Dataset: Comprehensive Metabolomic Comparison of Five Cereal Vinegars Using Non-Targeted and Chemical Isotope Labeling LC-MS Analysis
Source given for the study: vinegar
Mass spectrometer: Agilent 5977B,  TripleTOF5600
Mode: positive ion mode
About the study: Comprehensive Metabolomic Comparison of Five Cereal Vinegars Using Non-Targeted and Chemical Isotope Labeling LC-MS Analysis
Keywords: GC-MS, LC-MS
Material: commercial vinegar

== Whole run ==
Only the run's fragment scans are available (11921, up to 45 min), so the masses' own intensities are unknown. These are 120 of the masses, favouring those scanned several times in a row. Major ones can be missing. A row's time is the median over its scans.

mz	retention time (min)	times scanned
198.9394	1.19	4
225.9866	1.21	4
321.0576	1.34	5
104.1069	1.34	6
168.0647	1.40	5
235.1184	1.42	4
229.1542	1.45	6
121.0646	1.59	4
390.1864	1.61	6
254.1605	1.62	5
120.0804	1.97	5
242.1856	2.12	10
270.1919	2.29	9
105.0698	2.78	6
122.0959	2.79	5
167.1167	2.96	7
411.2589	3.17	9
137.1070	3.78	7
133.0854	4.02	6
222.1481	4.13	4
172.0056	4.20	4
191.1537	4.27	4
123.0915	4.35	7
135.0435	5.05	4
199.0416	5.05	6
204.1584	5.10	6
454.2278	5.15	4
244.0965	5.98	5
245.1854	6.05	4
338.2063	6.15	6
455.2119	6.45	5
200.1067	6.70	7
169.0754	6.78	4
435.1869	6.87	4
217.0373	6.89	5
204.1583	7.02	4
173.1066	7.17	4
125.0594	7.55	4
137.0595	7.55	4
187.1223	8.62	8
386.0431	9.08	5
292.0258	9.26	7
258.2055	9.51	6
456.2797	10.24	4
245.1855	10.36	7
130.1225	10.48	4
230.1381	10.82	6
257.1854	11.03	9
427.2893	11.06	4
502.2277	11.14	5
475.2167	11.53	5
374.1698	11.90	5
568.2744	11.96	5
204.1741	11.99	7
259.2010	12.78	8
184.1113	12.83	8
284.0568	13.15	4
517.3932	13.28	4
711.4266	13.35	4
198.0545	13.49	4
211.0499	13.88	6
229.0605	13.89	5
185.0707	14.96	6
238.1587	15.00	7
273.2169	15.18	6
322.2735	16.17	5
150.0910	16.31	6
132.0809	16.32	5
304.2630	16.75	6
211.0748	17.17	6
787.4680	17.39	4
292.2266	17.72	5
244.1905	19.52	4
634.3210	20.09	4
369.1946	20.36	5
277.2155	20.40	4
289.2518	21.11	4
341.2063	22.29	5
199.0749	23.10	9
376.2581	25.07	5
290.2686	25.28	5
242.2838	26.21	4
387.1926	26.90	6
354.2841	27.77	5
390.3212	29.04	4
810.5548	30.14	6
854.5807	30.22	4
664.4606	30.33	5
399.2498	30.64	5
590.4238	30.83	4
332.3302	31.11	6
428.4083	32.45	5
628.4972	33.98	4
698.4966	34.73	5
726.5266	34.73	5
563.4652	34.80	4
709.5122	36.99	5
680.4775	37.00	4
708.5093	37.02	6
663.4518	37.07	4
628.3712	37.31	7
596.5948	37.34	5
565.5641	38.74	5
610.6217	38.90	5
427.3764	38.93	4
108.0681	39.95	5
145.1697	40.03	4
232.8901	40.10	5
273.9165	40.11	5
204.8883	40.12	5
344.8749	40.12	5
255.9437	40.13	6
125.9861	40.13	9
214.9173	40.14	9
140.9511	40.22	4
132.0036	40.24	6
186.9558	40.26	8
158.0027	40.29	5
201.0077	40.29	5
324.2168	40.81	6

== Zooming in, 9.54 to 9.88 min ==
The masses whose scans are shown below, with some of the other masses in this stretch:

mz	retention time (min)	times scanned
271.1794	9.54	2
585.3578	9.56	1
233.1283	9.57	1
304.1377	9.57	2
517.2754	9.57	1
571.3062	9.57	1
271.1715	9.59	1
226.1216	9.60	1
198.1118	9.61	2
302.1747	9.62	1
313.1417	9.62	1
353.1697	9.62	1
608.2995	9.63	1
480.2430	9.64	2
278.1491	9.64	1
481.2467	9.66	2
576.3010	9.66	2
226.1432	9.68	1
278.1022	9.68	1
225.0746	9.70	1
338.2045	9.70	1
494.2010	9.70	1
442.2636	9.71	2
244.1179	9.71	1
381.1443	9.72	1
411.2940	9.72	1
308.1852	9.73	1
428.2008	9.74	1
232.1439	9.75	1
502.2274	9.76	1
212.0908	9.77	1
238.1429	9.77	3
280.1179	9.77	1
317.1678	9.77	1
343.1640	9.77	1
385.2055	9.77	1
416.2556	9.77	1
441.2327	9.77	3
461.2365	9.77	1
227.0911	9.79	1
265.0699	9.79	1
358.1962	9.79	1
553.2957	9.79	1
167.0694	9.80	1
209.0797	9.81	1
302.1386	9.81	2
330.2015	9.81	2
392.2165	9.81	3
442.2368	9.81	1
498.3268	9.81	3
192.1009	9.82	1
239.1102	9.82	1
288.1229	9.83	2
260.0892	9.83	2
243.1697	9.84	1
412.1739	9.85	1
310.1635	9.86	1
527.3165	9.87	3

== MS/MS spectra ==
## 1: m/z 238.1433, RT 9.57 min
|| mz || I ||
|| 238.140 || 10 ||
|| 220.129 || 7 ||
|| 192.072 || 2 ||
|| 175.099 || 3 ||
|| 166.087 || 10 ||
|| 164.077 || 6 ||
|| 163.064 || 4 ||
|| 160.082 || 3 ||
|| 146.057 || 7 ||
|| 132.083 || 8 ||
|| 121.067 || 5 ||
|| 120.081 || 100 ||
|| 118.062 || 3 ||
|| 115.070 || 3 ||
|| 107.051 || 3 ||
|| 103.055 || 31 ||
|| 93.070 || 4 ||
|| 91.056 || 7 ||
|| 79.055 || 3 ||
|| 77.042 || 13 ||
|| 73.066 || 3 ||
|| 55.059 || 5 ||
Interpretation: Ranked ion formulas (unconfirmed): C13H20NO3+ 0.54. If right, neutral C13H19NO3, [M+H]+. If C13H20NO3+: assigned product ions: 166.087 C9H12NO2+, 120.081 C8H10N+, 103.055 C8H7+. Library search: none.

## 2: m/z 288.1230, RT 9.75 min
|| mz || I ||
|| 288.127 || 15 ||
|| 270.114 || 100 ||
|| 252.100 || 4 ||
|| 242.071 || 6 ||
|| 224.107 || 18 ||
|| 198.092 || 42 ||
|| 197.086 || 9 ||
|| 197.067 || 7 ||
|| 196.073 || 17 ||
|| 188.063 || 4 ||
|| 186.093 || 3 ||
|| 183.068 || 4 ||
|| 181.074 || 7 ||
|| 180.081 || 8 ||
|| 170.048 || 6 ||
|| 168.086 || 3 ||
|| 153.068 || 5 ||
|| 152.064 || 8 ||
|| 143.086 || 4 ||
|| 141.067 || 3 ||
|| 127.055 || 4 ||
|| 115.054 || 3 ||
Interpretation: Ion C16H18NO4+, likely [M+H]+ of C16H17NO4; structure open.
Fragment ions:
288.127 = C16H18NO4+ (precursor)
270.114 = C16H16NO3+
224.107 = C15H14NO+
198.092 = C13H12NO+
196.073 = C10H12O4+•
180.081 = C13H10N+

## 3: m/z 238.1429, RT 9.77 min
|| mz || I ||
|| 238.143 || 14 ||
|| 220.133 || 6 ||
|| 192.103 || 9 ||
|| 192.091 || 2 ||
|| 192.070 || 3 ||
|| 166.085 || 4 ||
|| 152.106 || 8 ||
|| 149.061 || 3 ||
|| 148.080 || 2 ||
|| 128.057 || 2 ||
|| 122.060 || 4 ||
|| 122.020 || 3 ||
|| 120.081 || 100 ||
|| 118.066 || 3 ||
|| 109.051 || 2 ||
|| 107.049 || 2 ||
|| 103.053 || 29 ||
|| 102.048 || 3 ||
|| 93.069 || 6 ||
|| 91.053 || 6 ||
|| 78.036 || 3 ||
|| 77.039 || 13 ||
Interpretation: Ion C13H20NO3+, likely [M+H]+ of C13H19NO3; structure open. Likely class: Carboxylic acids and derivatives.
Fragment ions:
238.143 = C13H20NO3+ (precursor)
220.133 = C13H18NO2+
192.103 = C11H14NO2+
120.081 = C8H10N+
103.053 = C8H7+
93.069 = C7H9+
77.039 = C6H5+

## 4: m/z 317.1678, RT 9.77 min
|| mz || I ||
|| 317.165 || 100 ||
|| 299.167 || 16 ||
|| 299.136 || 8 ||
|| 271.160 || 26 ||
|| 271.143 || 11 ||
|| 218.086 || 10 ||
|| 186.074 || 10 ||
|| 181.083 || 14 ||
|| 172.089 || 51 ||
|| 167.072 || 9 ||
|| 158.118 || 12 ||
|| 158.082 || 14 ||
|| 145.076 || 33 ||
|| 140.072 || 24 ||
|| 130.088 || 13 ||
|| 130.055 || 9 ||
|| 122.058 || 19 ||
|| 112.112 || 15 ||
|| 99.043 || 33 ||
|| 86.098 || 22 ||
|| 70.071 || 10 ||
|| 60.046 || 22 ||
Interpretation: Fragments with one fitting formula: 112.112 C7H14N+, 86.098 C5H12N+. No formula scored well. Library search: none.

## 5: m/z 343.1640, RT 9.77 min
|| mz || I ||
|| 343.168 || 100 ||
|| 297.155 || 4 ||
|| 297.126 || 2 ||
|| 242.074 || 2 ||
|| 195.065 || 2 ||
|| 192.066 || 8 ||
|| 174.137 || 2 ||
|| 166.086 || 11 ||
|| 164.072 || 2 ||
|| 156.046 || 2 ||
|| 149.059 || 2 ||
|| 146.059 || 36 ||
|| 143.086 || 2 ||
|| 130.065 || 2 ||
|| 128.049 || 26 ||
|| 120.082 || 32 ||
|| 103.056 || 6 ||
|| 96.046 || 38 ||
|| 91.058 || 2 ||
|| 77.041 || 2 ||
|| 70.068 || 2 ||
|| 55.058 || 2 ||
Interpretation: Ion C19H23N2O4+, likely [M+H]+ of C19H22N2O4; structure open.
Fragment ions:
343.168 = C19H23N2O4+ (precursor)
195.065 = C10H11O4+
192.066 = C10H10NO3+
166.086 = C9H12NO2+
156.046 = C10H6NO+
149.059 = C9H9O2+
146.059 = C9H8NO+
143.086 = C11H11+
130.065 = C9H8N+
128.049 = C9H6N+
120.082 = C8H10N+

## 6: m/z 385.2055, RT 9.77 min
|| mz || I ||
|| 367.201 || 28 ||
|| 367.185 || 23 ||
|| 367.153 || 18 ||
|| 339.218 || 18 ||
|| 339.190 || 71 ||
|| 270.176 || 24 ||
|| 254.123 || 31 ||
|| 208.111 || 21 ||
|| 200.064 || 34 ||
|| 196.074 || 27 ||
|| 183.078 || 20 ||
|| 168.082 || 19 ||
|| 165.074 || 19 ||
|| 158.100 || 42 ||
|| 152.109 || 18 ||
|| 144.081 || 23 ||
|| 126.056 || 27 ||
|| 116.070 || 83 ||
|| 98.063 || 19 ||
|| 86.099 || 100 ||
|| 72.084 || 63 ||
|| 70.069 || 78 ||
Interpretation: Fragments with one fitting formula: 144.081 C10H10N+, 126.056 C6H8NO2+, 116.070 C5H10NO2+. No formula scored well. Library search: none.

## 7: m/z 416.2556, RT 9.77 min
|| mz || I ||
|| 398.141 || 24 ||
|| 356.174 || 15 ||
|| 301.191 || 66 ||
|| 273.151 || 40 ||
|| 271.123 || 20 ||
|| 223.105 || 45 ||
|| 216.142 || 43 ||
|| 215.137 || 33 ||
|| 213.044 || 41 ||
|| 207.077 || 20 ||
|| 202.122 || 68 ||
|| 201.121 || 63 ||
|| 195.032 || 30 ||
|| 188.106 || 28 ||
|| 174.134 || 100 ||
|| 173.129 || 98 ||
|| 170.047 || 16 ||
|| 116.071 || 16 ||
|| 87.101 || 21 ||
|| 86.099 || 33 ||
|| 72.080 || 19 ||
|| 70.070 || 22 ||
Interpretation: Tentative composition C19H35N4O6+. The selected precursor is its M+1 isotope peak.

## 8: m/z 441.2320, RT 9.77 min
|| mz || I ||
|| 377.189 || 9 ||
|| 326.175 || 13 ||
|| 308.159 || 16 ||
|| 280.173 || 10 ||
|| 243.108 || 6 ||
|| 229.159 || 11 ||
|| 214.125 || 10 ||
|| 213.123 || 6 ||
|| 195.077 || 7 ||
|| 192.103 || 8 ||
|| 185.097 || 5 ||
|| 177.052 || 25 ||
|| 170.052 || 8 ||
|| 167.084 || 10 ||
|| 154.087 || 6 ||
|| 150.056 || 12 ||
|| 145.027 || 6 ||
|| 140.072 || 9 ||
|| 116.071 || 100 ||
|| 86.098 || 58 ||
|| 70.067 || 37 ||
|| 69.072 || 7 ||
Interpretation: Ion C20H33N4O7+, likely [M+H]+ of C20H32N4O7; structure open.
Fragment ions:
326.175 = C18H22N4O2+•
308.159 = C15H22N3O4+
243.108 = C9H15N4O4+
229.159 = C16H21O+
213.123 = C10H17N2O3+
195.077 = C9H11N2O3+
192.103 = C11H14NO2+
185.097 = C13H13O+
177.052 = C5H9N2O5+
154.087 = C8H12NO2+
150.056 = C8H8NO2+
140.072 = C7H10NO2+
116.071 = C5H10NO2+
Ranked candidates for C20H32N4O7 [M+H]+:
0.05 CCC(C)C(NC(=O)C(NC(=O)C1CCC(=O)N1)C(C)O)C(=O)N1CCCC1C(=O)O (in silico)
0.05 CC(C)CC(NC(=O)C(NC(=O)C1CCC(=O)N1)C(C)O)C(=O)N1CCCC1C(=O)O (in silico)
0.90 none of these

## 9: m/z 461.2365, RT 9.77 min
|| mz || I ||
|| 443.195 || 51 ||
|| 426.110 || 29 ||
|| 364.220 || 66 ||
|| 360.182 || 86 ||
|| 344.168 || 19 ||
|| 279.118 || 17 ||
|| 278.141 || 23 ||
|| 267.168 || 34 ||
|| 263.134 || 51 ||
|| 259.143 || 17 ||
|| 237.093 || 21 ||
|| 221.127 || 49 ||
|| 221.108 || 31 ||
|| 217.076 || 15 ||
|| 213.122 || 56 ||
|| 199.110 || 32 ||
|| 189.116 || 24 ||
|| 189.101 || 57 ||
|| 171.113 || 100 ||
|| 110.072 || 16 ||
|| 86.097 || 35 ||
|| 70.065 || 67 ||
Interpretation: Fragments with one fitting formula: 86.097 C5H12N+, 70.065 C4H8N+. No formula scored well. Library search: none.

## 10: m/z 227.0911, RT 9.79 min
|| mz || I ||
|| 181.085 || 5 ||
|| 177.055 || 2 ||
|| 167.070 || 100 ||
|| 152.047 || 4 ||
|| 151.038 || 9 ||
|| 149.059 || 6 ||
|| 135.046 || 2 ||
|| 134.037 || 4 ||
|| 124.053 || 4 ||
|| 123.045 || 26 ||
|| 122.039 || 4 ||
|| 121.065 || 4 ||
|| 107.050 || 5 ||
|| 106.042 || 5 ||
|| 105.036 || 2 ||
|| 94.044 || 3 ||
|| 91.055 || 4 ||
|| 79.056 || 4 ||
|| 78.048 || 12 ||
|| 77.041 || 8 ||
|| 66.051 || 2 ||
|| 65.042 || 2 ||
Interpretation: Ion C11H15O5+, likely [M+H]+ of C11H14O5; structure open.
Fragment ions:
181.085 = C10H13O3+
167.070 = C9H11O3+
151.038 = C8H7O3+
149.059 = C9H9O2+
123.045 = C7H7O2+
107.050 = C7H7O+
91.055 = C7H7+

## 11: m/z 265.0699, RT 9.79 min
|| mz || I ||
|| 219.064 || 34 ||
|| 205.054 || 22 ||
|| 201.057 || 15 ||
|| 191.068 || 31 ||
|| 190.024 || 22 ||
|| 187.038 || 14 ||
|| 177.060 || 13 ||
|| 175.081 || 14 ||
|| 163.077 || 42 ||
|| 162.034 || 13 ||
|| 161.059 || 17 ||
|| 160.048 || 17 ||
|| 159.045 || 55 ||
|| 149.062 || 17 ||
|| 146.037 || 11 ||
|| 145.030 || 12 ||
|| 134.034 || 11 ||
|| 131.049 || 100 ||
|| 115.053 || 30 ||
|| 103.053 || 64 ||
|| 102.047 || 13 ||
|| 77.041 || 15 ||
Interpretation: Ion C13H13O6+, likely [M+H]+ of C13H12O6; structure open. This scan alone may not settle the call.
Fragment ions:
219.064 = C12H11O4+
163.077 = C10H11O2+
146.037 = C9H6O2+•
131.049 = C9H7O+
115.053 = C9H7+
103.053 = C8H7+
102.047 = C8H6+•

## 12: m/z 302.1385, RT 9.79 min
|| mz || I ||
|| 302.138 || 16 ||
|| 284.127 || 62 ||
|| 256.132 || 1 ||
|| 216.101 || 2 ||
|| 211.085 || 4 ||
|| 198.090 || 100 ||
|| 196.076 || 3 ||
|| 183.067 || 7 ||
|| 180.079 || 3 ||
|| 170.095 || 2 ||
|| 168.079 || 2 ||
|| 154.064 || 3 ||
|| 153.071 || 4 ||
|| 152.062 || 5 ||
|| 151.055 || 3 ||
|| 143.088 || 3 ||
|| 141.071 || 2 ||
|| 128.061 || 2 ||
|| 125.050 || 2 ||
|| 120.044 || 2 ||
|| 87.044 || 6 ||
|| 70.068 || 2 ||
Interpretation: Tentative composition C17H20NO4+.
Fragment ions:
302.138 = C17H20NO4+ (precursor)
284.127 = C17H18NO3+
198.090 = C13H12NO+
183.067 = C9H11O4+
87.044 = C4H7O2+

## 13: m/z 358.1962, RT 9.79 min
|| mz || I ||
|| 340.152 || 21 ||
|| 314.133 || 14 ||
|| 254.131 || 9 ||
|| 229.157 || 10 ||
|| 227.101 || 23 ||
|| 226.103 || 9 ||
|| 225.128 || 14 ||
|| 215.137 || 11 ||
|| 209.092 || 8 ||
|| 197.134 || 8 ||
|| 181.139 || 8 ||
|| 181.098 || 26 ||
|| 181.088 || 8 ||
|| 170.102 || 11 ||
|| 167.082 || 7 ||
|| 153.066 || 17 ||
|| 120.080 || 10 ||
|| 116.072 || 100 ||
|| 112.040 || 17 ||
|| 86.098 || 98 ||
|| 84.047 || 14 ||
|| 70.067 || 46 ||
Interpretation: Fragments with one fitting formula: 120.080 C8H10N+, 112.040 C5H6NO2+. No formula scored well. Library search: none.

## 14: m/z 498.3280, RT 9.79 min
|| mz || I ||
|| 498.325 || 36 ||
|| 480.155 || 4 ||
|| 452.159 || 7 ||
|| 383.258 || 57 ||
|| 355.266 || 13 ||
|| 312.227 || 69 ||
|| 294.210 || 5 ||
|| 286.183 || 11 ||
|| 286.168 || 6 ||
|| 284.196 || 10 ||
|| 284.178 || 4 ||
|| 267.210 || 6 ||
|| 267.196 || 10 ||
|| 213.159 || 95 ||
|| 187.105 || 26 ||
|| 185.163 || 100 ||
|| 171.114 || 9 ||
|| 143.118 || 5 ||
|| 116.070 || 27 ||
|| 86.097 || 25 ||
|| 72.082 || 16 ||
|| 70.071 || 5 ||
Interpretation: Ion C24H44N5O6+, likely [M+H]+ of C24H43N5O6; structure open. Likely class: Polypeptides.
Fragment ions:
498.325 = C24H44N5O6+ (precursor)
383.258 = C23H33N3O2+•
312.227 = C16H30N3O3+
284.196 = C14H26N3O3+
267.210 = C20H27+
267.196 = C16H27O3+
213.159 = C11H21N2O2+
171.114 = C8H15N2O2+
143.118 = C7H15N2O+
116.070 = C5H10NO2+
86.097 = C5H12N+

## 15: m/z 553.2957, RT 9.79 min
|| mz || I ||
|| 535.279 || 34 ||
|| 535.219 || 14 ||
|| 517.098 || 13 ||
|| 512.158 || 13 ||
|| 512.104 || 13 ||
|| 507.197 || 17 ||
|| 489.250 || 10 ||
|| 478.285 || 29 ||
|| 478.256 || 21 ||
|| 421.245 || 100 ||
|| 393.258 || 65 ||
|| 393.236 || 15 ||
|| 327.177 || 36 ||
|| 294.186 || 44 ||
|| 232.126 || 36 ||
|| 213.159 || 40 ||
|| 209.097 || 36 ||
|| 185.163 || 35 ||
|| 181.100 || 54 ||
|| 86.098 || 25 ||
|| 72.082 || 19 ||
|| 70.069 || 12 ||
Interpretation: Tentative composition C25H41N6O8+.
Fragment ions:
478.256 = C24H36N3O7+
421.245 = C21H33N4O5+
393.258 = C18H37N2O7+
393.236 = C16H33N4O7+
294.186 = C20H24NO+
232.126 = C18H16+•
213.159 = C11H21N2O2+
209.097 = C15H13O+
181.100 = C14H13+
72.082 = C4H10N+
Ranked candidates for C25H40N6O8 [M+H]+:
0.11 CCC(C)C(NC(=O)C1CCCN1C(=O)C1CCC(=O)N1)C(=O)NC(C(=O)NC(CC(=O)O)C(N)=O)C(C)C (in silico)
0.89 none of these

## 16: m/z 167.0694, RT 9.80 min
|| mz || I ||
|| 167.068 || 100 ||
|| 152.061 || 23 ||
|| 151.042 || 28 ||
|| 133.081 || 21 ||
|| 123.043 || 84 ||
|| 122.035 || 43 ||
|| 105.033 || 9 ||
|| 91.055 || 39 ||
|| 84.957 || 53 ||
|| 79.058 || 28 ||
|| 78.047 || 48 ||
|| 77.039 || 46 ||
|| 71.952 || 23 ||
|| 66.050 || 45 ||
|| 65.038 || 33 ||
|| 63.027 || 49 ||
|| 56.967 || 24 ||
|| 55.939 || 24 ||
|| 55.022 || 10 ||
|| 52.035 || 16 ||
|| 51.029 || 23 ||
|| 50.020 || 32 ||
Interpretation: Fragments with one fitting formula: 91.055 C7H7+, 77.039 C6H5+, 65.038 C5H5+. No formula scored well. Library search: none.

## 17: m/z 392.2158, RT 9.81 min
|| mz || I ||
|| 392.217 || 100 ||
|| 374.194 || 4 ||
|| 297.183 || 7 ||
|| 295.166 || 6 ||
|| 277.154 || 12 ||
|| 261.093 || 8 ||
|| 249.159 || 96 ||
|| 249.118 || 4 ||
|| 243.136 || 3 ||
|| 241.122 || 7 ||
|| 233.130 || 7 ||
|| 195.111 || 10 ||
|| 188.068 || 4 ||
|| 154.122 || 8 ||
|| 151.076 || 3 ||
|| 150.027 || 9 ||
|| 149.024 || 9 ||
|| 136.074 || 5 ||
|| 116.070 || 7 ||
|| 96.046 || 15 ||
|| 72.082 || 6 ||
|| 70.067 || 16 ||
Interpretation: Ion C20H30N3O5+, likely [M+H]+ of C20H29N3O5; structure open. Likely class: Carboxylic acids and derivatives.
Fragment ions:
392.217 = C20H30N3O5+ (precursor)
297.183 = C15H25N2O4+
295.166 = C15H23N2O4+
277.154 = C15H21N2O3+
249.159 = C14H21N2O2+
241.122 = C16H17O2+
233.130 = C13H17N2O2+
149.024 = C8H5O3+
116.070 = C5H10NO2+

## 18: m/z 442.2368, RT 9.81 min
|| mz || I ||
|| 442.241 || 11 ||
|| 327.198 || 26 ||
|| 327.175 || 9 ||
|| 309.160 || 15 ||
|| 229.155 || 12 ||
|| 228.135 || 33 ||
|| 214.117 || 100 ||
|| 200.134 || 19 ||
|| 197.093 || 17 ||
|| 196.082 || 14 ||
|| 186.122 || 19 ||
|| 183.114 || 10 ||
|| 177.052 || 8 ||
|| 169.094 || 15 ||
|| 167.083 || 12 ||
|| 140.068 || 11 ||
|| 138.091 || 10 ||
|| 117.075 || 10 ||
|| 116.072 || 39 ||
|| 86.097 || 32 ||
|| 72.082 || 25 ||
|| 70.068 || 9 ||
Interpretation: Ion formula C20H33N4O7+; adduct and structure open. The selected precursor is its M+1 isotope peak.

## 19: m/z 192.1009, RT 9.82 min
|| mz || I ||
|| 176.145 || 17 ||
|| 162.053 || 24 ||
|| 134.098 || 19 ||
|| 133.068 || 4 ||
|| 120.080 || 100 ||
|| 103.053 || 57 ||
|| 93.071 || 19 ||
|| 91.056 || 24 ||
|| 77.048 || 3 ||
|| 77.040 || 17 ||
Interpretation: Tentative composition C11H14NO2+. This spectrum alone may not be enough to confirm it.
Fragment ions:
120.080 = C8H10N+
103.053 = C8H7+

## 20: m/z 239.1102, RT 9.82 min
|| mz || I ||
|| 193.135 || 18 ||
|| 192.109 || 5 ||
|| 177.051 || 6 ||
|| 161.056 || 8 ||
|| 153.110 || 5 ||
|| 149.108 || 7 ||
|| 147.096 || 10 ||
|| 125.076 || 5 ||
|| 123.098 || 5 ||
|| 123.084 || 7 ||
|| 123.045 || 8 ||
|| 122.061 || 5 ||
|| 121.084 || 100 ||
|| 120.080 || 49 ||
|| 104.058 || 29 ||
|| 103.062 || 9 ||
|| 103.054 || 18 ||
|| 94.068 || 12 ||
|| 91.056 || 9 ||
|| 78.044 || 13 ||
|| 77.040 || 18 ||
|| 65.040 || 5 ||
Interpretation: Ion formula C12H16NO4+; adduct and structure open. The selected precursor is its M+1 isotope peak.

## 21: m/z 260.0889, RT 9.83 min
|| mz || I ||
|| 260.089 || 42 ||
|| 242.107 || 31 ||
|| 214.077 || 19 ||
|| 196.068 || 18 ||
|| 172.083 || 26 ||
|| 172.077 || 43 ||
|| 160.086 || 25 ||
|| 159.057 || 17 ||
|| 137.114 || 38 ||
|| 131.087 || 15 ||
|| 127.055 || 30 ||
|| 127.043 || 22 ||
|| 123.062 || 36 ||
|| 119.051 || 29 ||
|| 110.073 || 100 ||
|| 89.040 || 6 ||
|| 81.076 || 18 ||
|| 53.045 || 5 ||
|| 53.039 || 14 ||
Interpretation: Fragments with one fitting formula: 53.039 C4H5+. No formula scored well. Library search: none.

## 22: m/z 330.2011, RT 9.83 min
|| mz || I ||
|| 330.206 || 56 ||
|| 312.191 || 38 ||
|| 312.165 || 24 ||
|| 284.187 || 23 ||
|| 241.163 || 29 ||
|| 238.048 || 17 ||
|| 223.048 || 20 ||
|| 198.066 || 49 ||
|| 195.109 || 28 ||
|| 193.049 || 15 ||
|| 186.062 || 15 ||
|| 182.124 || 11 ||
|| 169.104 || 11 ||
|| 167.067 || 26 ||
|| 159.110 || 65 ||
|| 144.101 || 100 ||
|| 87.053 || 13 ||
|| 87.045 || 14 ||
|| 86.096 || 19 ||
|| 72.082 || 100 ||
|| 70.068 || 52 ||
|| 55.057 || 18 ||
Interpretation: Tentative composition C15H28N3O5+.

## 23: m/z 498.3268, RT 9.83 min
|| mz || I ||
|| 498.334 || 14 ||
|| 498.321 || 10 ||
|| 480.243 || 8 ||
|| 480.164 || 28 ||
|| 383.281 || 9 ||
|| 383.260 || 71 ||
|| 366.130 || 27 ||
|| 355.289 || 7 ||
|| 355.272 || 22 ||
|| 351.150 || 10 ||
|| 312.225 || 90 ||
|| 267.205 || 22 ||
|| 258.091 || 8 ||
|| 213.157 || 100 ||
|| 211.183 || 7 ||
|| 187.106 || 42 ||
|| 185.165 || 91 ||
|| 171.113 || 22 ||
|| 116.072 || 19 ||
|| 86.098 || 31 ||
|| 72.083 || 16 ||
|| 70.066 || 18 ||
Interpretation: Ion C24H44N5O6+, likely [M+H]+ of C24H43N5O6; structure open. Likely class: Polypeptides.
Fragment ions:
498.334 = C24H44N5O6+ (precursor)
312.225 = C11H30N5O5+
258.091 = C18H12NO+
185.165 = C10H21N2O+
171.113 = C8H15N2O2+
86.098 = C5H12N+
70.066 = C4H8N+

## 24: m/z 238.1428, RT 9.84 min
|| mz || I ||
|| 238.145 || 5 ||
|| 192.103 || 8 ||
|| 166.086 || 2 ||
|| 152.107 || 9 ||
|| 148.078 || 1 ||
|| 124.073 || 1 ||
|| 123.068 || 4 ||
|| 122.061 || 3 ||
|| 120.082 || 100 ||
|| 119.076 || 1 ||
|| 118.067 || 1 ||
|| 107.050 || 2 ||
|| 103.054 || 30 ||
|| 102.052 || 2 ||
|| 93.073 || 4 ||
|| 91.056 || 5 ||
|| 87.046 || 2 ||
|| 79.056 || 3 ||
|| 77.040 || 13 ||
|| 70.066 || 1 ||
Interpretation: Ion C13H20NO3+, likely [M+H]+ of C13H19NO3; structure open. Likely class: Carboxylic acids and derivatives.
Fragment ions:
238.145 = C13H20NO3+ (precursor)
192.103 = C11H14NO2+
152.107 = C9H14NO+
120.082 = C8H10N+
103.054 = C8H7+

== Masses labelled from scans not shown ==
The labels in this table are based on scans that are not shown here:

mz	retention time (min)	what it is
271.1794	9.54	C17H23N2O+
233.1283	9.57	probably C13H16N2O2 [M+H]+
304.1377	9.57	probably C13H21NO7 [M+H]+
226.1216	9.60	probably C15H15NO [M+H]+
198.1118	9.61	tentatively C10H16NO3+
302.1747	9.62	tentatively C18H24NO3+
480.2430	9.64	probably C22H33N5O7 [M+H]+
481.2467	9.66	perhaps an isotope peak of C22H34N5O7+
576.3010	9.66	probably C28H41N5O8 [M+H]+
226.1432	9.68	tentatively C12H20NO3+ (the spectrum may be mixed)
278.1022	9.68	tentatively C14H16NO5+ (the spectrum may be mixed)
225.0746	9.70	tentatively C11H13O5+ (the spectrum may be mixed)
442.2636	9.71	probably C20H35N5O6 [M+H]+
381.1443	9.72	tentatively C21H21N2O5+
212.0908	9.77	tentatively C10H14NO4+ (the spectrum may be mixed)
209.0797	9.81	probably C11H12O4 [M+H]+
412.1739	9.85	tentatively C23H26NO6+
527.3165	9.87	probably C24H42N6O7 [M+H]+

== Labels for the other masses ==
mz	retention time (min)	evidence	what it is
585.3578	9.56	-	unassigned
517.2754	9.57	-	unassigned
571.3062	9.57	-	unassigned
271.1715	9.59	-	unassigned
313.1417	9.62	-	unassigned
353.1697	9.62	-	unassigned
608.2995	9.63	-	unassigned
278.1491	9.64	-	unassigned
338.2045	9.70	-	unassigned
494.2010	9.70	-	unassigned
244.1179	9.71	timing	probably [M+NH4]+ of the molecule that gives 227.0911 (C11H14O5)
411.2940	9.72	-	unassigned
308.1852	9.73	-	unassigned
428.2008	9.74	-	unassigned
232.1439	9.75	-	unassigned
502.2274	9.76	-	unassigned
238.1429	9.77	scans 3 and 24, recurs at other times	probably C13H19NO3 [M+H]+ (perhaps background, or a peak's tail)
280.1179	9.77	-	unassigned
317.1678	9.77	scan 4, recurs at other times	unassigned (perhaps background, or a peak's tail)
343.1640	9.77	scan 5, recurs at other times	probably C19H22N2O4 [M+H]+ (perhaps background, or a peak's tail)
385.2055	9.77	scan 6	unassigned
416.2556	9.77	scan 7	perhaps an isotope peak of C19H35N4O6+
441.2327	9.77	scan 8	probably C20H32N4O7 [M+H]+
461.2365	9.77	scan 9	unassigned
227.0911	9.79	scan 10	probably C11H14O5 [M+H]+
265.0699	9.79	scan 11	probably C13H12O6 [M+H]+
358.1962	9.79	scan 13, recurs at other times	unassigned (perhaps background, or a peak's tail)
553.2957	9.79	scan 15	tentatively C25H41N6O8+
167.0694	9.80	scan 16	unassigned
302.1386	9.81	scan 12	tentatively C17H20NO4+
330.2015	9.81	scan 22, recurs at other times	tentatively C15H28N3O5+ (perhaps background, or a peak's tail)
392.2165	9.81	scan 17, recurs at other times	probably C20H29N3O5 [M+H]+ (perhaps background, or a peak's tail)
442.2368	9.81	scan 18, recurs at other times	perhaps an isotope peak of C20H33N4O7+ (perhaps background, or a peak's tail)
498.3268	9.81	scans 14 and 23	probably C24H43N5O6 [M+H]+
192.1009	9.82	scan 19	tentatively C11H14NO2+
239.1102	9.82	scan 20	perhaps an isotope peak of C12H16NO4+
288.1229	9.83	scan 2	probably C16H17NO4 [M+H]+
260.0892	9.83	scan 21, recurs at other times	unassigned (perhaps background, or a peak's tail)
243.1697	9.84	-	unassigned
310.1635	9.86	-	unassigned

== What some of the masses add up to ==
- At 9.79 min, 2 masses probably come from one molecule, C11H14O5: 227.0911 [M+H]+ and 244.1179 [M+NH4]+.